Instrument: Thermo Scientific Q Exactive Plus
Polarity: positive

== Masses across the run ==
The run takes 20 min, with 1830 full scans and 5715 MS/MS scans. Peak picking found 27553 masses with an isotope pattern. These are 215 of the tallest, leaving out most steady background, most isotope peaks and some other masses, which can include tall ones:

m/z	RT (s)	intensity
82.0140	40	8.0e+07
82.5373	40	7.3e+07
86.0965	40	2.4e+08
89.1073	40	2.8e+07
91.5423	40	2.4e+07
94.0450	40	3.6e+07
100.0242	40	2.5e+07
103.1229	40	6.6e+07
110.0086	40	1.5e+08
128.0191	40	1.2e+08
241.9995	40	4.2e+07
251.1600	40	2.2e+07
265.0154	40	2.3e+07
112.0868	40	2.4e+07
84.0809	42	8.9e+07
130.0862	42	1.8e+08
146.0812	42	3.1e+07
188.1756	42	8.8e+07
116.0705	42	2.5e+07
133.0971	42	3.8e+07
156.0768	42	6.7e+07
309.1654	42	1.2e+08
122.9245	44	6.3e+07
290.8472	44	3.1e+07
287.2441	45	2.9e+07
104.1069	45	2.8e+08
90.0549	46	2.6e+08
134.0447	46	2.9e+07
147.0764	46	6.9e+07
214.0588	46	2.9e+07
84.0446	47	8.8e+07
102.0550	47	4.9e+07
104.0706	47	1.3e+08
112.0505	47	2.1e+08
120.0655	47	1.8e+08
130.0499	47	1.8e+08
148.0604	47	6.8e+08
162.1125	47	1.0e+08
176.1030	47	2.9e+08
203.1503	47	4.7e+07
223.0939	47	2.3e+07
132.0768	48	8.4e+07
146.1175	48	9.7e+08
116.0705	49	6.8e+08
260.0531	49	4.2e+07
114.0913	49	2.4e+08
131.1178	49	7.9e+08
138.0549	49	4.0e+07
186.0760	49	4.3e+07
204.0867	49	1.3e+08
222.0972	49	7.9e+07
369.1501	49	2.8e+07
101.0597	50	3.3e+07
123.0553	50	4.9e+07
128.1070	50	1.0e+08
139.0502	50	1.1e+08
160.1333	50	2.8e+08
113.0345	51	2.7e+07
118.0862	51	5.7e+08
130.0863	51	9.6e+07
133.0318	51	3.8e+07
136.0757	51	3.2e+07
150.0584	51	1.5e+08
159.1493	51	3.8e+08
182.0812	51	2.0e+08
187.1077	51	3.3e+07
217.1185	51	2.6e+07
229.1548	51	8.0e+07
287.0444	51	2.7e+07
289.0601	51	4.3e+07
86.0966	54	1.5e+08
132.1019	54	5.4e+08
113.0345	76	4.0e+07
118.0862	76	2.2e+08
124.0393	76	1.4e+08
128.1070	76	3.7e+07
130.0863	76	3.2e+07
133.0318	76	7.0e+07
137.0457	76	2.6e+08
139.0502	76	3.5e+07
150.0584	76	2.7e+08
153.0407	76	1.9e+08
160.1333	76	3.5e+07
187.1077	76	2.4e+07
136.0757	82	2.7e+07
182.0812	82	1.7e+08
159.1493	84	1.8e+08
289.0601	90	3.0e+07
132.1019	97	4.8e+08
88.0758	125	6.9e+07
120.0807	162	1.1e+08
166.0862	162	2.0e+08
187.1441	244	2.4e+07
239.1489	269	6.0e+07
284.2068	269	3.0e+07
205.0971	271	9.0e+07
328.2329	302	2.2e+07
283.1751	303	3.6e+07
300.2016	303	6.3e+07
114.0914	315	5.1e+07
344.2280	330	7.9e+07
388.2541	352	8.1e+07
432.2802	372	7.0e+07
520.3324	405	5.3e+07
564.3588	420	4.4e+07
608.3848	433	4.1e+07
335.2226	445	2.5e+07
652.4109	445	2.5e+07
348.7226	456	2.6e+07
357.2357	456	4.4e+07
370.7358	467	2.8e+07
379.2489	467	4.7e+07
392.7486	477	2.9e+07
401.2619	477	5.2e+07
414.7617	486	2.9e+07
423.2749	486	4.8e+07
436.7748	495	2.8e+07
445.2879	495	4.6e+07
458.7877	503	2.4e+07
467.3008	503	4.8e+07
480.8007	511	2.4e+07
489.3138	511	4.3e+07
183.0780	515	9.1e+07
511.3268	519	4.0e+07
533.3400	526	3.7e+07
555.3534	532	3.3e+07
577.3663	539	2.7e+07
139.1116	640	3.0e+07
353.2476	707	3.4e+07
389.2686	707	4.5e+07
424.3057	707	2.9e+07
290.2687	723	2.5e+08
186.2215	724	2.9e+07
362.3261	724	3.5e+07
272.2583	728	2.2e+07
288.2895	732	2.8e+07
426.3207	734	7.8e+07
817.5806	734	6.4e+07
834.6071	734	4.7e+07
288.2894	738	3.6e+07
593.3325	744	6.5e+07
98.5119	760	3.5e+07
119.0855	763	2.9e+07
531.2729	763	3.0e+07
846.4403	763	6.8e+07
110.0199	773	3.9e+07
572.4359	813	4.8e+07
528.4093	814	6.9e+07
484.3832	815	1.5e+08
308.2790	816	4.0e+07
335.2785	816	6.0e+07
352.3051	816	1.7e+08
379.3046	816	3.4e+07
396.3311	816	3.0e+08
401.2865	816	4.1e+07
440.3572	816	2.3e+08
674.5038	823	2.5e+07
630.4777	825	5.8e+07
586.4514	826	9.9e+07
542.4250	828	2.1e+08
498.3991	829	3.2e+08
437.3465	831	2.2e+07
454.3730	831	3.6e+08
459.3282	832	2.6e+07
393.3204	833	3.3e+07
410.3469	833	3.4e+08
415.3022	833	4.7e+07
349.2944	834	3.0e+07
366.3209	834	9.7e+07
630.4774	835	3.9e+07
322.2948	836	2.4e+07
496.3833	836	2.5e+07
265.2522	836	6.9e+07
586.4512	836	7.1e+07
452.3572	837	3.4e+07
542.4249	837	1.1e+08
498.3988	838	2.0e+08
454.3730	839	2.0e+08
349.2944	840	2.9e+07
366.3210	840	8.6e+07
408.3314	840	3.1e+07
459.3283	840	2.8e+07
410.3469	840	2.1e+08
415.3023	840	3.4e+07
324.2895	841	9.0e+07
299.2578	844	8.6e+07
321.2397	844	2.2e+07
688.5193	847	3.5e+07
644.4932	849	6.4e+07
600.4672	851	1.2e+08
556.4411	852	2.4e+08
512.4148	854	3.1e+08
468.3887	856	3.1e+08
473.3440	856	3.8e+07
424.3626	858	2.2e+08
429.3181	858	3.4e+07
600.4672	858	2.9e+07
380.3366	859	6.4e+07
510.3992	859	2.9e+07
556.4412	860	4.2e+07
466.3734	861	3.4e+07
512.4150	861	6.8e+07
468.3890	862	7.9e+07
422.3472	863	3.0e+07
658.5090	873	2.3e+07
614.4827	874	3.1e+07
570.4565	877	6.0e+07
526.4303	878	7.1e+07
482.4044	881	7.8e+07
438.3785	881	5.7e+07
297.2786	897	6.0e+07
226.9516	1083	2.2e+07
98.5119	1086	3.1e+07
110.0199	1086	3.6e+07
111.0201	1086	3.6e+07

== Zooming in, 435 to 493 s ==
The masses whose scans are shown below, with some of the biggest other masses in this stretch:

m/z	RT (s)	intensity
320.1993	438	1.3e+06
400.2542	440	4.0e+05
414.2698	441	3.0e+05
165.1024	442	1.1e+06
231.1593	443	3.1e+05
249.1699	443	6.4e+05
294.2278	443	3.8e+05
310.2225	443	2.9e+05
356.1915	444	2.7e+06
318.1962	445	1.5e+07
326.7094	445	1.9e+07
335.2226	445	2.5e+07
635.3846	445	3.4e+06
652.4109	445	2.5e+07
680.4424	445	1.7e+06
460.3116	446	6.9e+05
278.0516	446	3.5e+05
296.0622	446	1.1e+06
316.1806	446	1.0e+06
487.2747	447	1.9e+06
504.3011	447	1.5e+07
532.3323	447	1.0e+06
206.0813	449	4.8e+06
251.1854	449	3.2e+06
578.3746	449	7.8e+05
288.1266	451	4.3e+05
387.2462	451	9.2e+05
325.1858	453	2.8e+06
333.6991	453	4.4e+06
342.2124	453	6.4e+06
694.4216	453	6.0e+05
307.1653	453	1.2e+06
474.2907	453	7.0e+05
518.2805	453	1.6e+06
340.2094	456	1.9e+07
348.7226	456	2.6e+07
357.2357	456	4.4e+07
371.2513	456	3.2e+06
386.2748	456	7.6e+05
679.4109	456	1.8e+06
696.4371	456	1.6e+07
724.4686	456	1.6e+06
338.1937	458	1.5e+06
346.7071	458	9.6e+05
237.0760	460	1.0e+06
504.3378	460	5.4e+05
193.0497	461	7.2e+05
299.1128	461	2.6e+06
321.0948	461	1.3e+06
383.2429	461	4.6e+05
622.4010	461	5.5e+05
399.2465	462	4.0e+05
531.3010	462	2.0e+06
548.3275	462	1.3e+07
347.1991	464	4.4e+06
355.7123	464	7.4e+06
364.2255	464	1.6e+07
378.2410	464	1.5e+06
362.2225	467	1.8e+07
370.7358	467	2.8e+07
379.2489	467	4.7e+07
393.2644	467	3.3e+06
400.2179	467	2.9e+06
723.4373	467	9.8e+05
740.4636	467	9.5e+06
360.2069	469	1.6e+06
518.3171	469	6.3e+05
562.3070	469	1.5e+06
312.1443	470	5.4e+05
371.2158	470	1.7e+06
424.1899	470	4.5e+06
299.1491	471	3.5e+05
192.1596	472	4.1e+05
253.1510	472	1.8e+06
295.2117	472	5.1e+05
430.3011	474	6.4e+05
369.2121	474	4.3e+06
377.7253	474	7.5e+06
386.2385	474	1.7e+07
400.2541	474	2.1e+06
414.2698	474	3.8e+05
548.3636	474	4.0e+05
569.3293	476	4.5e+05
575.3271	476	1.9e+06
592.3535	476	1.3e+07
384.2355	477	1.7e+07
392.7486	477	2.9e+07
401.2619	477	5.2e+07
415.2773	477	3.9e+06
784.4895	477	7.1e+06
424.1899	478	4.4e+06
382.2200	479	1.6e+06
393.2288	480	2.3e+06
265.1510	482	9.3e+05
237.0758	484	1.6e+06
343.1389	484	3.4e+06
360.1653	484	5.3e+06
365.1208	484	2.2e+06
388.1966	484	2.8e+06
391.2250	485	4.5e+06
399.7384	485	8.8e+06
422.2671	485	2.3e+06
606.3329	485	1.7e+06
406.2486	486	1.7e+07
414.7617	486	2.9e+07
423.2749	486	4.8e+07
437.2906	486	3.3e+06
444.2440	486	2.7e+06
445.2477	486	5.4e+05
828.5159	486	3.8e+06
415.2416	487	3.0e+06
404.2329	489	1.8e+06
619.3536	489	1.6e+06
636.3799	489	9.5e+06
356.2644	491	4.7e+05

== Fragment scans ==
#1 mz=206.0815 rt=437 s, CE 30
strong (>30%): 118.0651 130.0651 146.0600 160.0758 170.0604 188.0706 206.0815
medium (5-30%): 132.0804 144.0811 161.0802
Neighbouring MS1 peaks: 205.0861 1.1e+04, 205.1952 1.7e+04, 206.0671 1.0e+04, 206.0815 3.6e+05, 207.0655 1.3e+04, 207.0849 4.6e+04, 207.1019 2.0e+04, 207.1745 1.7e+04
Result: Putatively Indolelactic acid (C11H11NO3, [M+H]+): O=C(O)C(O)Cc1c[nH]c2ccccc12.
Fragment ions: 118.0651 C8H8N+ (*c1c[nH]c2ccccc12) | 130.0651 C9H8N+ indolylmethyl (quinolinium) | 132.0804 C9H10N+ (*Cc1c[nH]c2ccccc12) | 144.0811 C10H10N+ loss of CH2O3 | 146.0600 C9H8NO+ loss of C2H4O2 | 160.0758 C10H10NO+ loss of CH2O2 | 170.0604 C11H8NO+ loss of 2 H2O | 188.0706 C11H10NO2+ loss of H2O | 206.0815 C11H12NO3+ precursor

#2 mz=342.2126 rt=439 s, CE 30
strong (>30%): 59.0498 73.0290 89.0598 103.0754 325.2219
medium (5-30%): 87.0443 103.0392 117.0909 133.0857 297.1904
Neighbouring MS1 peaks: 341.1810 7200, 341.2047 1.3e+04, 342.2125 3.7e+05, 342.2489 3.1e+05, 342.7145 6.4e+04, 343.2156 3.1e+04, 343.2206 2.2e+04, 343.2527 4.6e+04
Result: Composition C14H32NO8+; not identified further. This ion alone may not settle the call. (p = 0.93).
Fragment ions: 59.0498 C3H7O+ | 73.0290 C3H5O2+ | 87.0443 C4H7O2+ | 89.0598 C4H9O2+ | 103.0392 C4H7O3+ | 103.0754 C5H11O2+ | 117.0909 C6H13O2+ | 297.1904 C13H29O7+ loss of CH3NO

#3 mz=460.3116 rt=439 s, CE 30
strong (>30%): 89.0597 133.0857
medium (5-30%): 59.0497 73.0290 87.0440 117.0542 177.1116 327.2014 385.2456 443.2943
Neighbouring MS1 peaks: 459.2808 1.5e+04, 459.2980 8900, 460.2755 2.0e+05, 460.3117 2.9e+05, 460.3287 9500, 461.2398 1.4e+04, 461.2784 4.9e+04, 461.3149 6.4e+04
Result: Likely formula C20H42O10 ([M+NH4]+, ion C20H46NO10+). (p = 0.94).
Possible structures for C20H42O10 [M+NH4]+ (probability): 0.09 CC(O)COC(C)COCCOCCOCCOCCOCCOCCOCCO (in silico) | 0.06 CC(CO)OCC(C)OCCOCCOCCOCCOCCOCCOCCO (in silico) | 0.85 other
Fragment ions: 59.0497 C3H7O+ | 73.0290 C3H5O2+ | 87.0440 C4H7O2+ | 89.0597 C4H9O2+ | 117.0542 C5H9O3+ | 177.1116 C8H17O4+ | 327.2014 C14H31O8+

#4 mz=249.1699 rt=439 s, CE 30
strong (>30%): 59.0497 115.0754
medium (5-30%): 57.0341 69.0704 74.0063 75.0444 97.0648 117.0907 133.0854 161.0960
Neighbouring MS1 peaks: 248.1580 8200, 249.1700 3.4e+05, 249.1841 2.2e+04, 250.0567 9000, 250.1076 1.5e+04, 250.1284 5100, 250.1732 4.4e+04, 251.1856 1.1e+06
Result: Likely formula C12H24O5 ([M+H]+, ion C12H25O5+). (p = 0.97). Likely class: Organooxygen compounds.
Fragment ions: 57.0341 C3H5O+ | 59.0497 C3H7O+ | 69.0704 C5H9+ | 75.0444 C3H7O2+ | 97.0648 C6H9O+ | 115.0754 C6H11O2+ | 117.0907 C6H13O2+ | 161.0960 C11H13O+

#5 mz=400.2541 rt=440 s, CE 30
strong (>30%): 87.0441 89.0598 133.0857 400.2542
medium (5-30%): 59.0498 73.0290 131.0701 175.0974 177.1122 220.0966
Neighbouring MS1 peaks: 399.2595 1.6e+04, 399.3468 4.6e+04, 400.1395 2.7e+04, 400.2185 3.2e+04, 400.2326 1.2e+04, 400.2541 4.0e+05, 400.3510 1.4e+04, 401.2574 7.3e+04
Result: Composition C17H38NO9+; not identified further. (p = 0.99).
Fragment ions: 59.0498 C3H7O+ | 73.0290 C3H5O2+ | 87.0441 C4H7O2+ | 89.0598 C4H9O2+ | 131.0701 C6H11O3+ | 175.0974 C8H15O4+ | 177.1122 C8H17O4+ | 220.0966 C12H14NO3+ | 400.2542 C17H38NO9+ precursor

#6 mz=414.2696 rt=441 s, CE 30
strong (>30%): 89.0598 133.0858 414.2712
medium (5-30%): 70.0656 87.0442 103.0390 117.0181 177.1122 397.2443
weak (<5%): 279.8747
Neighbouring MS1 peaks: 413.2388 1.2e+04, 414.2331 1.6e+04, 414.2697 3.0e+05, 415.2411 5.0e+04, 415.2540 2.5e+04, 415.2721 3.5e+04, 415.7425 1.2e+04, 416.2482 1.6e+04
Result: Composition C18H40NO9+; not identified further. (p = 0.99).
Fragment ions: 87.0442 C4H7O2+ | 89.0598 C4H9O2+ | 103.0390 C4H7O3+ | 117.0181 C4H5O4+ | 177.1122 C8H17O4+ | 397.2443 C18H37O9+ loss of NH3 | 414.2712 C18H40NO9+ precursor

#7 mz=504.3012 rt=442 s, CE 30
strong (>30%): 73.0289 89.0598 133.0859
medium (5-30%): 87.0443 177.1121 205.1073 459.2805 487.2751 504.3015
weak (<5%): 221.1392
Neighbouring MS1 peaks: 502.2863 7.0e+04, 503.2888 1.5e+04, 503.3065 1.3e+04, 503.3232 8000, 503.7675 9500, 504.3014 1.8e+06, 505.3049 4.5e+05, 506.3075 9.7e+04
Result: Likely formula C21H42O12 ([M+NH4]+, ion C21H46NO12+). (p = 0.92).
Fragment ions: 73.0289 C3H5O2+ | 87.0443 C4H7O2+ | 89.0598 C4H9O2+ | 177.1121 C8H17O4+ | 205.1073 C9H17O5+ | 459.2805 C20H43O11+ loss of CH3NO | 487.2751 C21H43O12+ loss of NH3 | 504.3015 C21H46NO12+ precursor

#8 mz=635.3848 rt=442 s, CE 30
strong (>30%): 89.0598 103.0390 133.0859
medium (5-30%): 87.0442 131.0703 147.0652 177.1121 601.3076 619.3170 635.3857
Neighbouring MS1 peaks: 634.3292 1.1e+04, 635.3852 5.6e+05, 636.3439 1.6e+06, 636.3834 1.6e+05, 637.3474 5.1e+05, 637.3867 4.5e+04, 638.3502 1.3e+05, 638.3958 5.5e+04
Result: [M+H]+ of C28H58O15, probably HO-PEG14-OH, OCCOCCOCCOCCOCCOCCOCCOCCOCCOCCOCCOCCOCCOCCO. (p = 0.79). Likely class: Organooxygen compounds.
Possible structures for C28H58O15 [M+H]+ (probability): 0.79 HO-PEG14-OH, OCCOCCOCCOCCOCCOCCOCCOCCOCCOCCOCCOCCOCCOCCO | 0.21 other
Fragment ions: 87.0442 C4H7O2+ | 89.0598 C4H9O2+ (*CCOCCO) | 103.0390 C4H7O3+ | 131.0703 C6H11O3+ | 147.0652 C6H11O4+ | 177.1121 C8H17O4+ (*CCOCCOCCOCCO) | 635.3857 C28H59O15+ precursor

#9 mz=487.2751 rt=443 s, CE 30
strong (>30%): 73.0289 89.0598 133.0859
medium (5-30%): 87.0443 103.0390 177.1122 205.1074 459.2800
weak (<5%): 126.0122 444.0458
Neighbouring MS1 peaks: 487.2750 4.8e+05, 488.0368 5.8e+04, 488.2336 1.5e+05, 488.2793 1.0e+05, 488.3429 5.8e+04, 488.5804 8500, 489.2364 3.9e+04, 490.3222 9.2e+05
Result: Elutes with scan 7, and together they fit one molecule, C21H42O12, as [M+NH4]+ there and [M+H]+ here. That would make the ion C21H43O12+.
Fragment ions: 73.0289 C3H5O2+ | 87.0443 C4H7O2+ | 89.0598 C4H9O2+ | 103.0390 C4H7O3+ | 177.1122 C8H17O4+ | 205.1074 C9H17O5+ | 459.2800 C20H43O11+ loss of CO

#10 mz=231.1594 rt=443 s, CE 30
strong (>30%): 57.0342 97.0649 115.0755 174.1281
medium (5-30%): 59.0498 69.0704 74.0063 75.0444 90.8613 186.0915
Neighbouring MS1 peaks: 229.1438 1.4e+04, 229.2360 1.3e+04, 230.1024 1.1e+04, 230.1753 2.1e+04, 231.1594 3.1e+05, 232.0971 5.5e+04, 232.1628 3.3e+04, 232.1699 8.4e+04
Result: Composition C12H23O4+; not identified further. (p = 0.99).
Fragment ions: 57.0342 C3H5O+ | 59.0498 C3H7O+ | 69.0704 C5H9+ | 75.0444 C3H7O2+ | 97.0649 C6H9O+ | 115.0755 C6H11O2+

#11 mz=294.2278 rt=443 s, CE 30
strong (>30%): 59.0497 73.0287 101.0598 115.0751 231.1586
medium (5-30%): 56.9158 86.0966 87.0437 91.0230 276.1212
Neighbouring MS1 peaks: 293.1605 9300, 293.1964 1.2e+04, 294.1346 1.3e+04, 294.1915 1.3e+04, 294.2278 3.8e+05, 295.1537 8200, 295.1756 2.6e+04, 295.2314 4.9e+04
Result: Tentative composition C14H32NO5+. (p = 0.52).
Fragment ions: 59.0497 C3H7O+ | 73.0287 C3H5O2+ | 86.0966 C5H12N+ | 87.0437 C4H7O2+ | 101.0598 C5H9O2+ | 115.0751 C6H11O2+ | 231.1586 C12H23O4+

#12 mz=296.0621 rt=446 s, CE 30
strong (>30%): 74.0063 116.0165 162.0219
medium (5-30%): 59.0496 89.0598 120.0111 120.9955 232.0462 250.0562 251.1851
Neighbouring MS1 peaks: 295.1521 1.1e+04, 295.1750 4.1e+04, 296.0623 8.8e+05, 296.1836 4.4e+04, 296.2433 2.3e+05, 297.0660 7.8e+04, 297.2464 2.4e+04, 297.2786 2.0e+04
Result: Likely formula C10H17NO5S2 ([M+H]+, ion C10H18NO5S2+). (p = 0.97). Likely class: Carboxylic acids and derivatives.
Possible structures for C10H17NO5S2 [M+H]+ (probability): 0.08 CC(=O)NC(CSSCC(C)(C)C(=O)O)C(=O)O (in silico) | 0.05 CCC(CSSCC(NC(C)=O)C(=O)O)C(=O)O (in silico) | 0.87 other
Fragment ions: 59.0496 C3H7O+ | 74.0063 C2H4NS+ | 89.0598 C4H9O2+ | 116.0165 C4H6NOS+ | 120.0111 C3H6NO2S+ | 120.9955 C3H5O3S+ | 162.0219 C5H8NO3S+ | 232.0462 C9H14NO2S2+ loss of CH2O2 + H2O | 250.0562 C9H16NO3S2+ loss of CH2O2

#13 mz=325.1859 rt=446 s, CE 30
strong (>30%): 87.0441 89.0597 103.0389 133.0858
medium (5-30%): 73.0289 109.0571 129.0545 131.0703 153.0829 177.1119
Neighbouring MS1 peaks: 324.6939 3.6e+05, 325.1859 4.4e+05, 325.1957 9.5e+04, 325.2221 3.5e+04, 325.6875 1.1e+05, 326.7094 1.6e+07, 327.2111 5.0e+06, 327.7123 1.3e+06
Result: Likely formula C14H28O8 ([M+H]+, ion C14H29O8+). (p = 0.95).
Possible structures for C14H28O8 [M+H]+ (probability): 0.06 CCOC(=O)COCCOCCOCCOCCOCCO | 0.06 CCOCCOC(=O)COCCOCCOCCOCCO (in silico) | 0.06 formylmethyl hexaethylene glycol, O=CCOCCOCCOCCOCCOCCOCCO | 0.05 COC(=O)CCOCCOCCOCCOCCOCCO | 0.77 other
Fragment ions: 73.0289 C3H5O2+ | 87.0441 C4H7O2+ | 89.0597 C4H9O2+ | 103.0389 C4H7O3+ | 129.0545 C6H9O3+ | 131.0703 C6H11O3+ | 177.1119 C8H17O4+

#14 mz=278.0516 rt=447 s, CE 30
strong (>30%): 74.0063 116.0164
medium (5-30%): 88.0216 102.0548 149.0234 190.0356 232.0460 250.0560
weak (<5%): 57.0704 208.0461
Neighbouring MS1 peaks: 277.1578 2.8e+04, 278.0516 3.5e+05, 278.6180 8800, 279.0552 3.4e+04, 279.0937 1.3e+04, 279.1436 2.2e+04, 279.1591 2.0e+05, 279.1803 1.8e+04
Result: Elutes with scan 12, and together they fit one molecule, C10H17NO5S2, as [M+H]+ there and [M+H-H2O]+ here. That would make the ion C10H16NO4S2+.
Fragment ions: 74.0063 C2H4NS+ | 88.0216 C3H6NS+ | 102.0548 C4H8NO2+ | 116.0164 C4H6NOS+ | 149.0234 C8H5O3+ | 190.0356 C7H12NOS2+ loss of C3H4O3 | 232.0460 C9H14NO2S2+ loss of CH2O2 | 250.0560 C9H16NO3S2+ loss of CO

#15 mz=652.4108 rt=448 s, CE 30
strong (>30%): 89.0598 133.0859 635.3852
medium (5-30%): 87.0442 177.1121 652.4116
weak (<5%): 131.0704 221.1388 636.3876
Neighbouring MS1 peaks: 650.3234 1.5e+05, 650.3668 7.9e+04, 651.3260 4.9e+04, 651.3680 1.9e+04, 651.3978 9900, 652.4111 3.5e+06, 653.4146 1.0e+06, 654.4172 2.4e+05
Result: Comes out with scan 8, and the two masses fit one molecule, C28H58O15, as [M+H]+ there and [M+NH4]+ here. C28H58O15, [M+NH4]+: HO-PEG14-OH or an isomer (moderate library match). C(COCCOCCOCCOCCOCCOCCOCCOCCO)OCCOCCOCCOCCOCCO.
Fragment ions: 87.0442 C4H7O2+ | 89.0598 C4H9O2+ | 131.0704 C6H11O3+ | 177.1121 C8H17O4+ | 221.1388 C10H21O5+ | 635.3852 C28H59O15+ loss of NH3 | 652.4116 C28H62NO15+ precursor

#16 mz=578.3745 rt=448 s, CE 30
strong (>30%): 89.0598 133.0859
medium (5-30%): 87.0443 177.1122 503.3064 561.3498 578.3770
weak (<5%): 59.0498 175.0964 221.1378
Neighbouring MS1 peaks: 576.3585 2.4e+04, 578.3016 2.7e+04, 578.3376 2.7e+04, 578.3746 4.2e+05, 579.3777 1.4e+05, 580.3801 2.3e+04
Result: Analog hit: dodecaethylene glycol | OCCOCCOCCOCCOCCOCCOCCOCCOCCOCCOCCOCCO | [M+NH4]+ | delta +14.0157 | +CH2. Likely C25H52O13, observed as [M+NH4]+. Probably one more CH2 (methylated form or homolog); the site is not known. The formula is firmer than the structure.
Fragment ions: 87.0443 C4H7O2+ | 89.0598 C4H9O2+ | 175.0964 C8H15O4+ | 177.1122 C8H17O4+ | 221.1378 C10H21O5+ | 503.3064 C22H47O12+ loss of C3H9NO | 561.3498 C25H53O13+ loss of NH3 | 578.3770 C25H56NO13+ precursor

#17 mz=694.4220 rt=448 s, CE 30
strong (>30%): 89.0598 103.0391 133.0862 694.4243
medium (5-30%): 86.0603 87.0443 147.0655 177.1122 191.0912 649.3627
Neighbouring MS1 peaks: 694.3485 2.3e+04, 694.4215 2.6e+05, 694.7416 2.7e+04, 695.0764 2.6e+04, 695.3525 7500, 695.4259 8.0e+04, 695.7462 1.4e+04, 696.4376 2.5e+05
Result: Likely formula C30H60O16 ([M+NH4]+, ion C30H64NO16+). (p = 0.95).
Possible structures for C30H60O16 [M+NH4]+ (probability): 0.11 CCOC(=O)COCCOCCOCCOCCOCCOCCOCCOCCOCCOCCOCCOCCOCCO (in silico) | 0.04 COCCOCCOCCOCCOCCOCCOCCOCCOCCOCCOCCOCCOCCOCC(=O)OC | 0.85 other
Fragment ions: 87.0443 C4H7O2+ | 89.0598 C4H9O2+ | 103.0391 C4H7O3+ | 147.0655 C6H11O4+ | 177.1122 C8H17O4+ | 191.0912 C8H15O5+ | 649.3627 C28H57O16+ loss of C2H7N | 694.4243 C30H64NO16+ precursor

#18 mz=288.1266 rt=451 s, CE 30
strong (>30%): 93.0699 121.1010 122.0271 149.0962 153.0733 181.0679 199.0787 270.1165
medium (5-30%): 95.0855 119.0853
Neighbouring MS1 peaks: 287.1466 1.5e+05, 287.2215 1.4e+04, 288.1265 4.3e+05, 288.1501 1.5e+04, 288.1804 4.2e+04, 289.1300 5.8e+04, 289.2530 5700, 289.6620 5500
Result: Composition C13H22NO4S+; not identified further. (p = 0.99).
Fragment ions: 93.0699 C7H9+ | 95.0855 C7H11+ | 119.0853 C9H11+ | 121.1010 C9H13+ | 122.0271 C3H8NO2S+ | 149.0962 C10H13O+ | 153.0733 C9H13S+ | 181.0679 C10H13OS+ | 199.0787 C10H15O2S+ loss of C3H7NO2 | 270.1165 C13H20NO3S+ loss of H2O

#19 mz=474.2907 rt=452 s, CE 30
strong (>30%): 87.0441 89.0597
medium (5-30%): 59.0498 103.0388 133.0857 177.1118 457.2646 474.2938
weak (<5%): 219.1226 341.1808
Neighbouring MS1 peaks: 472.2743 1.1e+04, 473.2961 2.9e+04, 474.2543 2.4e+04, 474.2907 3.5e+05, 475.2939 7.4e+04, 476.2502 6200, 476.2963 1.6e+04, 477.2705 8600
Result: Likely formula C20H40O11 ([M+NH4]+, ion C20H44NO11+). (p = 0.97).
Possible structures for C20H40O11 [M+NH4]+ (probability): 0.23 CC(=O)OCCOCCOCCOCCOCCOCCOCCOCCOCCO (in silico) | 0.77 other
Fragment ions: 59.0498 C3H7O+ | 87.0441 C4H7O2+ | 89.0597 C4H9O2+ | 103.0388 C4H7O3+ | 177.1118 C8H17O4+ | 341.1808 C14H29O9+ | 457.2646 C20H41O11+ loss of NH3 | 474.2938 C20H44NO11+ precursor

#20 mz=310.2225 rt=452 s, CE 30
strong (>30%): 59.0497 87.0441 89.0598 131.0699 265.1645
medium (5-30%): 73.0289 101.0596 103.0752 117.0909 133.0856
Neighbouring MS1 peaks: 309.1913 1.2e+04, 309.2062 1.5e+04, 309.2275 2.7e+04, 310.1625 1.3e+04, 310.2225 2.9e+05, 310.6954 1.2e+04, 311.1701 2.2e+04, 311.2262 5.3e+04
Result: Composition C14H32NO6+; not identified further. (p = 0.98).
Fragment ions: 59.0497 C3H7O+ | 73.0289 C3H5O2+ | 87.0441 C4H7O2+ | 89.0598 C4H9O2+ | 101.0596 C5H9O2+ | 103.0752 C5H11O2+ | 117.0909 C6H13O2+ | 131.0699 C6H11O3+ | 265.1645 C12H25O6+ loss of C2H7N

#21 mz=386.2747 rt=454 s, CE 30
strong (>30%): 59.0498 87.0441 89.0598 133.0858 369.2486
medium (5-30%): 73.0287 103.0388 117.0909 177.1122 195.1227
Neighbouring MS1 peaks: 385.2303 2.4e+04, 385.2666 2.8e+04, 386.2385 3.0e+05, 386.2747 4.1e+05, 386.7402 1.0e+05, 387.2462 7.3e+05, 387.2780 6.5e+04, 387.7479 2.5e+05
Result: Likely formula C17H36O8 ([M+NH4]+, ion C17H40NO8+). (p = 0.96).
Possible structures for C17H36O8 [M+NH4]+ (probability): 0.15 CC(CO)OCC(C)OCC(C)OCCOCCOCCOCCO (in silico) | 0.04 CCCOCCOCCOCCOCCOCCOCCOCCO | 0.81 other
Fragment ions: 59.0498 C3H7O+ | 73.0287 C3H5O2+ | 87.0441 C4H7O2+ | 89.0598 C4H9O2+ | 103.0388 C4H7O3+ | 117.0909 C6H13O2+ | 177.1122 C8H17O4+ | 195.1227 C8H19O5+ | 369.2486 C17H37O8+ loss of NH3

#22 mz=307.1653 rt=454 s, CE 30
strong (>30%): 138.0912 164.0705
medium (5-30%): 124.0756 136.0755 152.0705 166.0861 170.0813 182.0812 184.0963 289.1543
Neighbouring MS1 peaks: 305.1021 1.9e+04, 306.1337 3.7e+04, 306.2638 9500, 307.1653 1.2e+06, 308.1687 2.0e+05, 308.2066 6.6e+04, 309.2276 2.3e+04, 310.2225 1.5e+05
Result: Composition C16H23N2O4+; not identified further. (p = 0.99).
Fragment ions: 124.0756 C7H10NO+ | 136.0755 C8H10NO+ | 138.0912 C8H12NO+ | 152.0705 C8H10NO2+ | 164.0705 C9H10NO2+ | 166.0861 C9H12NO2+ | 170.0813 C8H12NO3+ | 182.0812 C9H12NO3+ | 184.0963 C9H14NO3+ | 289.1543 C16H21N2O3+ loss of H2O

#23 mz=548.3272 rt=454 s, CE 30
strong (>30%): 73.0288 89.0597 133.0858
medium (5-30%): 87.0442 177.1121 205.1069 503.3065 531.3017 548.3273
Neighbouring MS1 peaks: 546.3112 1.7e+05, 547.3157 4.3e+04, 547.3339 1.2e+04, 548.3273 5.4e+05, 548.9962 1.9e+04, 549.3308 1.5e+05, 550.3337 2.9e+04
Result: Likely formula C23H46O13 ([M+NH4]+, ion C23H50NO13+). (p = 0.88).
Possible structures for C23H46O13 [M+NH4]+ (probability): 0.20 O=COCCOCCOCCOCCOCCOCCOCCOCCOCCOCCOCCO (in silico) | 0.80 other
Fragment ions: 73.0288 C3H5O2+ | 87.0442 C4H7O2+ | 89.0597 C4H9O2+ | 177.1121 C8H17O4+ | 205.1069 C9H17O5+ | 503.3065 C22H47O12+ loss of CH3NO | 531.3017 C23H47O13+ loss of NH3 | 548.3273 C23H50NO13+ precursor

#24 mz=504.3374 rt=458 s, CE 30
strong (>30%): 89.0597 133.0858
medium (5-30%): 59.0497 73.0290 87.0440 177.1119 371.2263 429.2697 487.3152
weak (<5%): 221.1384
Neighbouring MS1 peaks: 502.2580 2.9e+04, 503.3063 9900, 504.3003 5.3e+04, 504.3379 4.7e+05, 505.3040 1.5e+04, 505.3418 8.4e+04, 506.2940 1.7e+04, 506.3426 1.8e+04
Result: Likely formula C22H46O11 ([M+NH4]+, ion C22H50NO11+). (p = 0.94).
Possible structures for C22H46O11 [M+NH4]+ (probability): 0.11 CC(CO)OCC(C)OCCOCCOCCOCCOCCOCCOCCOCCO (in silico) | 0.06 CC(O)COC(C)COCCOCCOCCOCCOCCOCCOCCOCCO (in silico) | 0.83 other
Fragment ions: 59.0497 C3H7O+ | 73.0290 C3H5O2+ | 87.0440 C4H7O2+ | 89.0597 C4H9O2+ | 177.1119 C8H17O4+ | 371.2263 C16H35O9+ | 429.2697 C19H41O10+ loss of C3H9NO

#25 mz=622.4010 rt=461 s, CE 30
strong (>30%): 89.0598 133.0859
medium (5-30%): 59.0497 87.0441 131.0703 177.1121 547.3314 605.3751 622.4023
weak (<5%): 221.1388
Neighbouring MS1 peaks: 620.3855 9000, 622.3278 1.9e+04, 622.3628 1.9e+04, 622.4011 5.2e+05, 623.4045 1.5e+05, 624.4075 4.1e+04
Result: Likely formula C27H56O14 ([M+NH4]+, ion C27H60NO14+). (p = 0.93).
Fragment ions: 59.0497 C3H7O+ | 87.0441 C4H7O2+ | 89.0598 C4H9O2+ | 131.0703 C6H11O3+ | 177.1121 C8H17O4+ | 221.1388 C10H21O5+ | 547.3314 C24H51O13+ loss of C3H9NO | 605.3751 C27H57O14+ loss of NH3 | 622.4023 C27H60NO14+ precursor

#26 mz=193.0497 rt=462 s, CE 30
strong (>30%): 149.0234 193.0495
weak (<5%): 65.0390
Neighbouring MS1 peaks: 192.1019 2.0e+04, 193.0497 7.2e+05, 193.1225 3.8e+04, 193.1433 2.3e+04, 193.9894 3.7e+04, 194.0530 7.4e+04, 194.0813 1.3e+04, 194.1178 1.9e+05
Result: Composition C10H9O4+; not identified further. (p = 1.00).
Fragment ions: 149.0234 C8H5O3+ loss of C2H4O | 193.0495 C10H9O4+ precursor

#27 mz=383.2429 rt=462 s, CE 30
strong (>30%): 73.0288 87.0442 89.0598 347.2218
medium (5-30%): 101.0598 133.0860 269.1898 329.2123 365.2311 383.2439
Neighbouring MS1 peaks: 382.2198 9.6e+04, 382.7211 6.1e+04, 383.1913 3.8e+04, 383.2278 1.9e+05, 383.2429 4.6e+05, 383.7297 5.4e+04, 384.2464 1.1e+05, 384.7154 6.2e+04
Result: Tentative composition C21H35O6+. (p = 0.70).
Fragment ions: 73.0288 C3H5O2+ | 87.0442 C4H7O2+ | 101.0598 C5H9O2+ | 269.1898 C19H25O+ | 329.2123 C21H29O3+ loss of 3 H2O | 347.2218 C21H31O4+ loss of 2 H2O | 365.2311 C21H33O5+ loss of H2O | 383.2439 C21H35O6+ precursor

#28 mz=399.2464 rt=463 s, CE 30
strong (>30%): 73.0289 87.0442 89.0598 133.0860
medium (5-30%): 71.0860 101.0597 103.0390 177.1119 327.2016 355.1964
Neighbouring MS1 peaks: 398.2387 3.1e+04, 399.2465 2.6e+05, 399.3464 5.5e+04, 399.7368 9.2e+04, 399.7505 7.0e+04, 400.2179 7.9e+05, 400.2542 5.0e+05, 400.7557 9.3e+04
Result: By mass alone: 103.0390 C4H7O3+, 101.0597 C5H9O2+, 89.0598 C4H9O2+, 87.0442 C4H7O2+, 73.0289 C3H5O2+, 71.0860 C5H11+. Commonly read as 89.0598 (polyethylene glycol unit), though other structures fit. No formula scored well. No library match.

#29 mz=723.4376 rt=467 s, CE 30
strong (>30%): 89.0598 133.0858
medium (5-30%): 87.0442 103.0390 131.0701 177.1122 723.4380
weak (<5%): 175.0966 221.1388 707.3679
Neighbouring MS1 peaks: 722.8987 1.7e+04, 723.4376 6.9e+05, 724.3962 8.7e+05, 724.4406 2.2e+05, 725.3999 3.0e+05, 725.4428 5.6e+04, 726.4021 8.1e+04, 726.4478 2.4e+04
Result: Best structure, with high confidence: HO-PEG16-OH, OCCOCCOCCOCCOCCOCCOCCOCCOCCOCCOCCOCCOCCOCCOCCOCCO (C32H66O17, [M+H]+). (p = 0.92).
Possible structures for C32H66O17 [M+H]+ (probability): 0.92 HO-PEG16-OH, OCCOCCOCCOCCOCCOCCOCCOCCOCCOCCOCCOCCOCCOCCOCCOCCO | 0.08 other
Fragment ions: 87.0442 C4H7O2+ | 89.0598 C4H9O2+ (*CCOCCO) | 103.0390 C4H7O3+ | 131.0701 C6H11O3+ | 175.0966 C8H15O4+ | 177.1122 C8H17O4+ (*CCOCCOCCOCCO) | 221.1388 C10H21O5+ (*CCOCCOCCOCCOCCO) | 723.4380 C32H67O17+ precursor

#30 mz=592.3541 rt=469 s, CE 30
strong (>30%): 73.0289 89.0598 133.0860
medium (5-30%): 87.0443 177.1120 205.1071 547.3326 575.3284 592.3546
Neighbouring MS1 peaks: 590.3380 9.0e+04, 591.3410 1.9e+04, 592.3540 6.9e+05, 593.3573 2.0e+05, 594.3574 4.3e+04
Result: Likely formula C25H50O14 ([M+NH4]+, ion C25H54NO14+). (p = 0.97). Likely class: Carboxylic acids and derivatives.
Possible structures for C25H50O14 [M+NH4]+ (probability): 0.19 O=COCCOCCOCCOCCOCCOCCOCCOCCOCCOCCOCCOCCO (in silico) | 0.05 COC(=O)COCCOCCOCCOCCOCCOCCOCCOCCOCCOCCOCCO | 0.04 O=C(O)CCOCCOCCOCCOCCOCCOCCOCCOCCOCCOCCOCCO | 0.72 other
Fragment ions: 73.0289 C3H5O2+ | 87.0443 C4H7O2+ | 89.0598 C4H9O2+ | 177.1120 C8H17O4+ | 205.1071 C9H17O5+ | 547.3326 C24H51O13+ loss of CH3NO | 575.3284 C25H51O14+ loss of NH3 | 592.3546 C25H54NO14+ precursor

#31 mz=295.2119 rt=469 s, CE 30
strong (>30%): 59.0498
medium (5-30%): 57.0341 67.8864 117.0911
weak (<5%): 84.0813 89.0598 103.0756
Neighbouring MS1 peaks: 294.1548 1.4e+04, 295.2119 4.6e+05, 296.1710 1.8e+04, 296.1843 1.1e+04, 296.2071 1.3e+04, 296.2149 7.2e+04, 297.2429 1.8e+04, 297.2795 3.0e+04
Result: Likely formula C14H30O6 ([M+H]+, ion C14H31O6+). (p = 0.95).
Possible structures for C14H30O6 [M+H]+ (probability): 0.08 COCCOCCCOCCCOCCOCCOC (in silico) | 0.06 CC(O)COCC(C)OCCOC(C)COCC(C)O | 0.05 CC(O)COC(C)COCCOCC(C)OCC(C)O | 0.03 OCCCOCCCOCCCOCCOCCCO (in silico) | 0.78 other
Fragment ions: 57.0341 C3H5O+ | 59.0498 C3H7O+ | 89.0598 C4H9O2+ | 117.0911 C6H13O2+

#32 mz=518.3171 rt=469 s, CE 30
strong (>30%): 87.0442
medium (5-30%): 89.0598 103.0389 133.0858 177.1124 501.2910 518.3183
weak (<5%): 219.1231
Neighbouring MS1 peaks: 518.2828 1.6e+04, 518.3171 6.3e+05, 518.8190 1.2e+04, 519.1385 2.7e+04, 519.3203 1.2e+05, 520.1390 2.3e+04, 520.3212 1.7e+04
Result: Likely formula C22H44O12 ([M+NH4]+, ion C22H48NO12+). (p = 0.96).
Possible structures for C22H44O12 [M+NH4]+ (probability): 0.11 CC(=O)OCCOCCOCCOCCOCCOCCOCCOCCOCCOCCO (in silico) | 0.08 COC(=O)CCOCCOCCOCCOCCOCCOCCOCCOCCOCCO | 0.81 other
Fragment ions: 87.0442 C4H7O2+ | 89.0598 C4H9O2+ | 103.0389 C4H7O3+ | 177.1124 C8H17O4+ | 501.2910 C22H45O12+ loss of NH3 | 518.3183 C22H48NO12+ precursor

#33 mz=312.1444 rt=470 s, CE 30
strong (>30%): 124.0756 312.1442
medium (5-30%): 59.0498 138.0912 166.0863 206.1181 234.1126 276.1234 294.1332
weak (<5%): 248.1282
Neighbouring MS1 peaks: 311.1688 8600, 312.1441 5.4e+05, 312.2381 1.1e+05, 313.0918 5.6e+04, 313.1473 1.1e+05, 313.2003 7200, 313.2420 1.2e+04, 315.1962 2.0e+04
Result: Likely formula C15H21NO6 ([M+H]+, ion C15H22NO6+). (p = 0.75).
Fragment ions: 59.0498 C3H7O+ | 124.0756 C7H10NO+ | 138.0912 C8H12NO+ | 166.0863 C9H12NO2+ | 206.1181 C12H16NO2+ | 234.1126 C13H16NO3+ loss of C2H6O3 | 248.1282 C14H18NO3+ loss of CH2O2 + H2O | 276.1234 C15H18NO4+ loss of 2 H2O | 294.1332 C15H20NO5+ loss of H2O | 312.1442 C15H22NO6+ precursor

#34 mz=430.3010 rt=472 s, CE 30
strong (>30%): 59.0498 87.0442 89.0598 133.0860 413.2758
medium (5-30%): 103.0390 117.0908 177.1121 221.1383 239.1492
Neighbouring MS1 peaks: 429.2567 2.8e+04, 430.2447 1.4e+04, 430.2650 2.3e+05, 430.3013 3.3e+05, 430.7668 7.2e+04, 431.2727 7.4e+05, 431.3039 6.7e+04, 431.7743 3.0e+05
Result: Likely formula C19H40O9 ([M+NH4]+, ion C19H44NO9+). (p = 0.92).
Possible structures for C19H40O9 [M+NH4]+ (probability): 0.15 CC(CO)OCC(C)OCC(C)OCCOCCOCCOCCOCCO (in silico) | 0.85 other
Fragment ions: 59.0498 C3H7O+ | 87.0442 C4H7O2+ | 89.0598 C4H9O2+ | 103.0390 C4H7O3+ | 117.0908 C6H13O2+ | 177.1121 C8H17O4+ | 221.1383 C10H21O5+ | 239.1492 C10H23O6+ | 413.2758 C19H41O9+ loss of NH3

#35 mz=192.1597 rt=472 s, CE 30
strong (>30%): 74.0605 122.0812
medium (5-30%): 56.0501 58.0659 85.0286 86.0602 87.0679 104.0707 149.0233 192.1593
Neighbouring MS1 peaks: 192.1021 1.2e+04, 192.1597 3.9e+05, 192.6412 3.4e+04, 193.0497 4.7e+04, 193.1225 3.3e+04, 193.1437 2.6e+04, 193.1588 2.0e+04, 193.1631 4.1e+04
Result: Tentative composition C9H22NO3+. (p = 0.83).
Fragment ions: 56.0501 C3H6N+ | 58.0659 C3H8N+ | 74.0605 C3H8NO+ | 85.0286 C4H5O2+ | 86.0602 C4H8NO+ | 104.0707 C4H10NO2+ loss of C5H12O | 122.0812 C4H12NO3+ loss of C5H10 | 192.1593 C9H22NO3+ precursor

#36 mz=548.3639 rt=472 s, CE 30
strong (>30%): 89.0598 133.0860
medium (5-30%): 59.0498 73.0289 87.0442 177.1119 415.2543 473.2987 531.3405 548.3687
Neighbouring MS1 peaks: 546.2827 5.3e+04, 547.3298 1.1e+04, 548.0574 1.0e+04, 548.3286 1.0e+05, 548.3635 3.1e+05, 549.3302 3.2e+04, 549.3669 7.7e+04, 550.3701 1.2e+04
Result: Likely formula C24H50O12 ([M+NH4]+, ion C24H54NO12+). (p = 0.97).
Possible structures for C24H50O12 [M+NH4]+ (probability): 0.09 CC(CO)OCC(C)OCCOCCOCCOCCOCCOCCOCCOCCOCCO (in silico) | 0.06 CC(O)COC(C)COCCOCCOCCOCCOCCOCCOCCOCCOCCO (in silico) | 0.85 other
Fragment ions: 59.0498 C3H7O+ | 73.0289 C3H5O2+ | 87.0442 C4H7O2+ | 89.0598 C4H9O2+ | 177.1119 C8H17O4+ | 415.2543 C18H39O10+ | 548.3687 C24H54NO12+ precursor

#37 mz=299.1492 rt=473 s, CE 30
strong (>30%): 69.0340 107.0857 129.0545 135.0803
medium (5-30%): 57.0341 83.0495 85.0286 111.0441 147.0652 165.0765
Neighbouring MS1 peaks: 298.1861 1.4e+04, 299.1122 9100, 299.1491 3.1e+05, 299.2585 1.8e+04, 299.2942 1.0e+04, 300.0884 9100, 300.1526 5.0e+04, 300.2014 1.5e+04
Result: Likely formula C15H22O6 ([M+H]+, ion C15H23O6+). (p = 0.97).
Possible structures for C15H22O6 [M+H]+ (probability): 0.14 Cc1ccc(C2OCC(O)C(C(O)C(O)CO)O2)cc1C | 0.11 Cc1ccc(C2OC(CO)C(O)C(C(O)CO)O2)cc1C | 0.05 Cc1ccc(C2OCC(O)C(C(O)C(O)CO)O2)c(C)c1 | 0.70 other
Fragment ions: 57.0341 C3H5O+ | 69.0340 C4H5O+ | 83.0495 C5H7O+ | 85.0286 C4H5O2+ | 107.0857 C8H11+ | 111.0441 C6H7O2+ | 129.0545 C6H9O3+ | 135.0803 C9H11O+ | 147.0652 C6H11O4+ | 165.0765 C6H13O5+

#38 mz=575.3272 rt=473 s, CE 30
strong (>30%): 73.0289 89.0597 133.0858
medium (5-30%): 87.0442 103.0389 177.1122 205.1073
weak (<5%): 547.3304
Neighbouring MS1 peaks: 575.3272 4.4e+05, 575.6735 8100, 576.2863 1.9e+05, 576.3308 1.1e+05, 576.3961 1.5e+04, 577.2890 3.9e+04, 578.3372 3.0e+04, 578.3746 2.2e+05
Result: Comes out with scan 30, and together they fit one molecule, C25H50O14, as [M+NH4]+ there and [M+H]+ here. That would make the ion C25H51O14+.
Fragment ions: 73.0289 C3H5O2+ | 87.0442 C4H7O2+ | 89.0597 C4H9O2+ | 103.0389 C4H7O3+ | 177.1122 C8H17O4+ | 205.1073 C9H17O5+

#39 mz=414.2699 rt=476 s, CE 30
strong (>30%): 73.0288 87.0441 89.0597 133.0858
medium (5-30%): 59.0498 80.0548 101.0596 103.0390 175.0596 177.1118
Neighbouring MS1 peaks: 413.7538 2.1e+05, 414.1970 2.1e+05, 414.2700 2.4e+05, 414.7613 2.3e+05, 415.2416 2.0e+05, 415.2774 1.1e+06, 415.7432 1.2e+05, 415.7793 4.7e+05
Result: Tentative composition C18H40NO9+. This spectrum alone may not be enough to confirm it. (p = 0.59) The spectrum may be mixed.
Possible structures (probability): 0.07 C=COCCOCCOCCOCCOCCOCCOCCOCCO as [M+NH4]+ | 0.04 NCCOCCOCCOCCOCCOCCOCCOCCOCCO as [M+H]+ | 0.89 other
Fragment ions: 59.0498 C3H7O+ | 73.0288 C3H5O2+ | 87.0441 C4H7O2+ | 89.0597 C4H9O2+ | 101.0596 C5H9O2+ | 103.0390 C4H7O3+ | 175.0596 C7H11O5+ | 177.1118 C8H17O4+

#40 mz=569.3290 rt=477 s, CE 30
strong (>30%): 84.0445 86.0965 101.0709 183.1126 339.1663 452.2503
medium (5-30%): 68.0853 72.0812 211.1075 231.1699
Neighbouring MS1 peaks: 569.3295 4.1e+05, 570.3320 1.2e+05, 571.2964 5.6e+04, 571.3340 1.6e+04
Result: Likely formula C26H44N6O8 ([M+H]+, ion C26H45N6O8+). (p = 0.93).
Possible structures for C26H44N6O8 [M+H]+ (probability): 0.06 CCC(C)C(NC(=O)C(CCC(N)=O)NC(=O)C(NC(=O)C1CCC(=O)N1)C(C)C)C(=O)NC(C(=O)O)C(C)C (in silico) | 0.05 CC(C)CC(NC(=O)C(CCC(N)=O)NC(=O)C(NC(=O)C1CCC(=O)N1)C(C)C)C(=O)NC(C(=O)O)C(C)C (in silico) | 0.89 other
Fragment ions: 72.0812 C4H10N+ | 84.0445 C4H6NO+ | 86.0965 C5H12N+ | 101.0709 C4H9N2O+ | 183.1126 C9H15N2O2+ | 211.1075 C10H15N2O3+ | 231.1699 C11H23N2O3+ | 339.1663 C15H23N4O5+ | 452.2503 C21H34N5O6+

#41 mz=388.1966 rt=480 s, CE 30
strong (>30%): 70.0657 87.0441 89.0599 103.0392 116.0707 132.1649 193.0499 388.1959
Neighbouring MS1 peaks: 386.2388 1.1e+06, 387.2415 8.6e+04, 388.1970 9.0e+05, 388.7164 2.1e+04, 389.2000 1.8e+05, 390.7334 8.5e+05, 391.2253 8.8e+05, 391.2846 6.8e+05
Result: Precursor ion composition C18H30NO8+; no structure assigned.
Fragment ions: 87.0441 C4H7O2+ | 89.0599 C4H9O2+ | 103.0392 C4H7O3+ | 193.0499 C10H9O4+ | 388.1959 C18H30NO8+ precursor

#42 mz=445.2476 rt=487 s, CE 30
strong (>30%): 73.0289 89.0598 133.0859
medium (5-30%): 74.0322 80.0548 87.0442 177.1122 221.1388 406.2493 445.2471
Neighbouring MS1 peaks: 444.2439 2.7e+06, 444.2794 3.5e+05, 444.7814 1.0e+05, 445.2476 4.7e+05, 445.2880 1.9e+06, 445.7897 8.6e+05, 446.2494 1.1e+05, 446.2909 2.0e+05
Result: By mass alone: 89.0598 C4H9O2+, 87.0442 C4H7O2+, 73.0289 C3H5O2+. Commonly read as 89.0598 (polyethylene glycol unit), though other structures fit. No formula scored well. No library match. The spectrum may be mixed.

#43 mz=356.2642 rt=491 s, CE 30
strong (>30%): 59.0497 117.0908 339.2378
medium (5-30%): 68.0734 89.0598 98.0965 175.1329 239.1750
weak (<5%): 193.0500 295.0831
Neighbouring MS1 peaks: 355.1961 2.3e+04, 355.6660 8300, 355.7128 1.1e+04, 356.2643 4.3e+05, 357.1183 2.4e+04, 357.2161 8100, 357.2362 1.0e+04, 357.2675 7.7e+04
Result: Likely formula C16H34O7 ([M+NH4]+, ion C16H38NO7+). (p = 0.99).
Possible structures for C16H34O7 [M+NH4]+ (probability): 0.12 CC(CO)OCC(C)OCC(C)OCC(C)OCCOCCO (in silico) | 0.05 COCC(O)COC(C)COC(C)COC(C)COC(C)CO | 0.04 OCCCOCCCOCCCOCCCOCCOCCO (in silico) | 0.03 CC(O)COC(C)COC(C)COC(C)COCCOCCO | 0.76 other
Fragment ions: 59.0497 C3H7O+ | 89.0598 C4H9O2+ | 117.0908 C6H13O2+ | 175.1329 C9H19O3+ | 339.2378 C16H35O7+ loss of NH3

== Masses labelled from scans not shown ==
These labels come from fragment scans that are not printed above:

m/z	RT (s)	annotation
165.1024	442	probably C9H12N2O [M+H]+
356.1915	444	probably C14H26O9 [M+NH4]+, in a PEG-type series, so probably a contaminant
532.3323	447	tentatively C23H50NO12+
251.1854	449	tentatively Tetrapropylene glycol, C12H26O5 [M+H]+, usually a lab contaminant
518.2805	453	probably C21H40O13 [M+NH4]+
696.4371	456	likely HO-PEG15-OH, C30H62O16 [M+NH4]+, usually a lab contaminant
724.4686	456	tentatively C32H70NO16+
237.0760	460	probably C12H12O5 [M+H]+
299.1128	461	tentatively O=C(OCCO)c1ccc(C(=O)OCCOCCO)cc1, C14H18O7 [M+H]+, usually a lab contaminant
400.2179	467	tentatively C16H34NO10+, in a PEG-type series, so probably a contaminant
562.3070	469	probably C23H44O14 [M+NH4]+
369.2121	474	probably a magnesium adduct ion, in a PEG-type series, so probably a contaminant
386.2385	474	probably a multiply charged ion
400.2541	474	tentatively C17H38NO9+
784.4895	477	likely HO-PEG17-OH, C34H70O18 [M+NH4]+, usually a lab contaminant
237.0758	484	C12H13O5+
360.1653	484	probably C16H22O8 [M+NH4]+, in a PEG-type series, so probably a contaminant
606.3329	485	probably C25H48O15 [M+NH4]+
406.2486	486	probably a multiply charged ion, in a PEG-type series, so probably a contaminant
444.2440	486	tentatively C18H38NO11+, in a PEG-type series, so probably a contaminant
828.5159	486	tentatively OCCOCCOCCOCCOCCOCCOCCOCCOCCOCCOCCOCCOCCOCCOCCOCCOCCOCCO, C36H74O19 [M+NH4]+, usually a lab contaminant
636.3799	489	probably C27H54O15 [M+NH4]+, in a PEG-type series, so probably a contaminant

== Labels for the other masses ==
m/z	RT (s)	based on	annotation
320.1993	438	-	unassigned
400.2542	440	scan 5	C17H38NO9+
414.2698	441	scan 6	C18H40NO9+
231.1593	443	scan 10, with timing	C12H23O4+, probably an in-source fragment of the molecule that gives 294.2278 (tentatively C14H32NO5+)
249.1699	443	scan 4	probably C12H24O5 [M+H]+
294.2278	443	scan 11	tentatively C14H32NO5+
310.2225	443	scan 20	C14H32NO6+
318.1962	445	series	probably an ethoxylated polymer, in a series with steps of C2H4O
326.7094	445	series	probably an ethoxylated polymer, in a series with steps of C2H4O
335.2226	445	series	probably an ethoxylated polymer, in a series with steps of C2H4O
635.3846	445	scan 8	likely HO-PEG14-OH, C28H58O15 [M+H]+, usually a lab contaminant
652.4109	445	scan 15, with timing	probably [M+NH4]+ of the molecule that gives 635.3846 (likely HO-PEG14-OH), usually a lab contaminant
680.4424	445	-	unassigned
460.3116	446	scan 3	probably C20H42O10 [M+NH4]+
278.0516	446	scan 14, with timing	probably [M+H-H2O]+ of the molecule that gives 296.0622 (C10H17NO5S2)
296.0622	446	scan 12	probably C10H17NO5S2 [M+H]+
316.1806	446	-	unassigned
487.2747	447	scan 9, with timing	probably [M+H]+ of the molecule that gives 504.3011 (C21H42O12), in a PEG-type series, so probably a contaminant
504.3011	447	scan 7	probably C21H42O12 [M+NH4]+, in a PEG-type series, so probably a contaminant
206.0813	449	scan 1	putatively Indolelactic acid, C11H11NO3 [M+H]+
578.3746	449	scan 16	probably C25H52O13 [M+NH4]+
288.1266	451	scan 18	C13H22NO4S+
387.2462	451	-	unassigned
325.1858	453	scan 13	probably C14H28O8 [M+H]+, in a PEG-type series, so probably a contaminant
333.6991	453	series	probably an ethoxylated polymer, in a series with steps of C2H4O
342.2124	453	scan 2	probably C14H32NO8+
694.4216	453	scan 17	probably C30H60O16 [M+NH4]+
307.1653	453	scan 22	C16H23N2O4+
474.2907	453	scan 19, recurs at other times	probably C20H40O11 [M+NH4]+ (perhaps background, or a peak's tail)
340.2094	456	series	probably an ethoxylated polymer, in a series with steps of C2H4O
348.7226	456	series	probably an ethoxylated polymer, in a series with steps of C2H4O
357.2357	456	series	probably an ethoxylated polymer, in a series with steps of C2H4O
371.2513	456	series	probably an ethoxylated polymer, in a series with steps of C2H4O
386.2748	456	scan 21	probably C17H36O8 [M+NH4]+
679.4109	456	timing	probably [M+H]+ of the molecule that gives 696.4371 (likely HO-PEG15-OH), usually a lab contaminant
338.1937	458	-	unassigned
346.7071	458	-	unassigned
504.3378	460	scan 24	probably C22H46O11 [M+NH4]+
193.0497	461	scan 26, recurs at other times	C10H9O4+ (perhaps background, or a peak's tail)
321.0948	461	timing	probably [M+Na]+ of the molecule that gives 299.1128 (tentatively O=C(OCCO)c1ccc(C(=O)OCCOCCO)cc1), usually a lab contaminant
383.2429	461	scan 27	tentatively C21H35O6+
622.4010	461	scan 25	probably C27H56O14 [M+NH4]+
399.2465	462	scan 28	unassigned
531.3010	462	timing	probably [M+H]+ of the molecule that gives 548.3275 (C23H46O13), in a PEG-type series, so probably a contaminant
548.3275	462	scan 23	probably C23H46O13 [M+NH4]+, in a PEG-type series, so probably a contaminant
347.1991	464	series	probably an ethoxylated polymer, in a series with steps of C2H4O
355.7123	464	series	probably an ethoxylated polymer, in a series with steps of C2H4O
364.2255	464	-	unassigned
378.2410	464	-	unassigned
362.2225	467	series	probably an ethoxylated polymer, in a series with steps of C2H4O
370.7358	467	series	probably an ethoxylated polymer, in a series with steps of C2H4O
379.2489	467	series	probably an ethoxylated polymer, in a series with steps of C2H4O
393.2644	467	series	probably an ethoxylated polymer, in a series with steps of C2H4O
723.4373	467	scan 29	HO-PEG16-OH, C32H66O17 [M+H]+, usually a lab contaminant
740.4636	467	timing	probably [M+NH4]+ of the molecule that gives 723.4373 (HO-PEG16-OH), usually a lab contaminant
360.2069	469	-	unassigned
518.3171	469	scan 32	probably C22H44O12 [M+NH4]+
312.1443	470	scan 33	probably C15H21NO6 [M+H]+
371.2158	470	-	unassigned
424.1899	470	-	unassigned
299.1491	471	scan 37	probably C15H22O6 [M+H]+
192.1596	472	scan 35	tentatively C9H22NO3+
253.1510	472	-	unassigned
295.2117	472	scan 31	probably C14H30O6 [M+H]+
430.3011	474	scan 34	probably C19H40O9 [M+NH4]+
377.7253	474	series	probably an ethoxylated polymer, in a series with steps of C2H4O
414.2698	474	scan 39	tentatively C18H40NO9+ (the spectrum may be mixed)
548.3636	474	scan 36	probably C24H50O12 [M+NH4]+
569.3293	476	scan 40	probably C26H44N6O8 [M+H]+
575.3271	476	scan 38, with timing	probably [M+H]+ of the molecule that gives 592.3535 (C25H50O14), in a PEG-type series, so probably a contaminant
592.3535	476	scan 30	probably C25H50O14 [M+NH4]+, in a PEG-type series, so probably a contaminant
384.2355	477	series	probably an ethoxylated polymer, in a series with steps of C2H4O
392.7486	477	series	probably an ethoxylated polymer, in a series with steps of C2H4O
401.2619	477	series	probably an ethoxylated polymer, in a series with steps of C2H4O
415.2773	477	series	probably an ethoxylated polymer, in a series with steps of C2H4O
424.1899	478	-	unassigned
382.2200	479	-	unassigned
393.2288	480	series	probably an ethoxylated polymer, in a series with steps of C2H4O
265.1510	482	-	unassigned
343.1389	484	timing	probably [M+H]+ of the molecule that gives 360.1653 (C16H22O8), in a PEG-type series, so probably a contaminant
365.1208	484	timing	probably [M+Na]+ of the molecule that gives 360.1653 (C16H22O8), in a PEG-type series, so probably a contaminant
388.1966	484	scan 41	C18H30NO8+
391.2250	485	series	probably an ethoxylated polymer, in a series with steps of C2H4O
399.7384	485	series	probably an ethoxylated polymer, in a series with steps of C2H4O
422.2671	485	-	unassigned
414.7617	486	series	probably an ethoxylated polymer, in a series with steps of C2H4O
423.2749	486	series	probably an ethoxylated polymer, in a series with steps of C2H4O
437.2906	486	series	probably an ethoxylated polymer, in a series with steps of C2H4O
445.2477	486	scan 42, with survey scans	probably an isotope peak of 444.2440
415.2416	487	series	probably an ethoxylated polymer, in a series with steps of C2H4O
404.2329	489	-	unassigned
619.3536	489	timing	probably [M+H]+ of the molecule that gives 636.3799 (C27H54O15), in a PEG-type series, so probably a contaminant
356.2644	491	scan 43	probably C16H34O7 [M+NH4]+

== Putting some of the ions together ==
- At 445 s, 2 masses probably come from one molecule, likely HO-PEG14-OH (C28H58O15), usually a lab contaminant: 635.3846 [M+H]+ and 652.4109 [M+NH4]+.
- At 446 s, 2 masses probably come from one molecule, C10H17NO5S2: 296.0622 [M+H]+ and 278.0516 [M+H-H2O]+.
- At 447 s, 2 masses probably come from one molecule, C21H42O12, in a PEG-type series, so probably a contaminant: 504.3011 [M+NH4]+ and 487.2747 [M+H]+.
- At 456 s, 2 masses probably come from one molecule, likely HO-PEG15-OH (C30H62O16), usually a lab contaminant: 696.4371 [M+NH4]+ and 679.4109 [M+H]+.
- At 461 s, 2 masses probably come from one molecule, tentatively O=C(OCCO)c1ccc(C(=O)OCCOCCO)cc1 (C14H18O7), usually a lab contaminant: 299.1128 [M+H]+ and 321.0948 [M+Na]+.
- At 462 s, 2 masses probably come from one molecule, C23H46O13, in a PEG-type series, so probably a contaminant: 548.3275 [M+NH4]+ and 531.3010 [M+H]+.
- At 467 s, 2 masses probably come from one molecule, HO-PEG16-OH (C32H66O17), usually a lab contaminant: 723.4373 [M+H]+ and 740.4636 [M+NH4]+.
- At 476 s, 2 masses probably come from one molecule, C25H50O14, in a PEG-type series, so probably a contaminant: 592.3535 [M+NH4]+ and 575.3271 [M+H]+.
- At 484 s, 3 masses probably come from one molecule, C16H22O8, in a PEG-type series, so probably a contaminant: 360.1653 [M+NH4]+, 343.1389 [M+H]+ and 365.1208 [M+Na]+.
- At 489 s, 2 masses probably come from one molecule, C27H54O15, in a PEG-type series, so probably a contaminant: 636.3799 [M+NH4]+ and 619.3536 [M+H]+.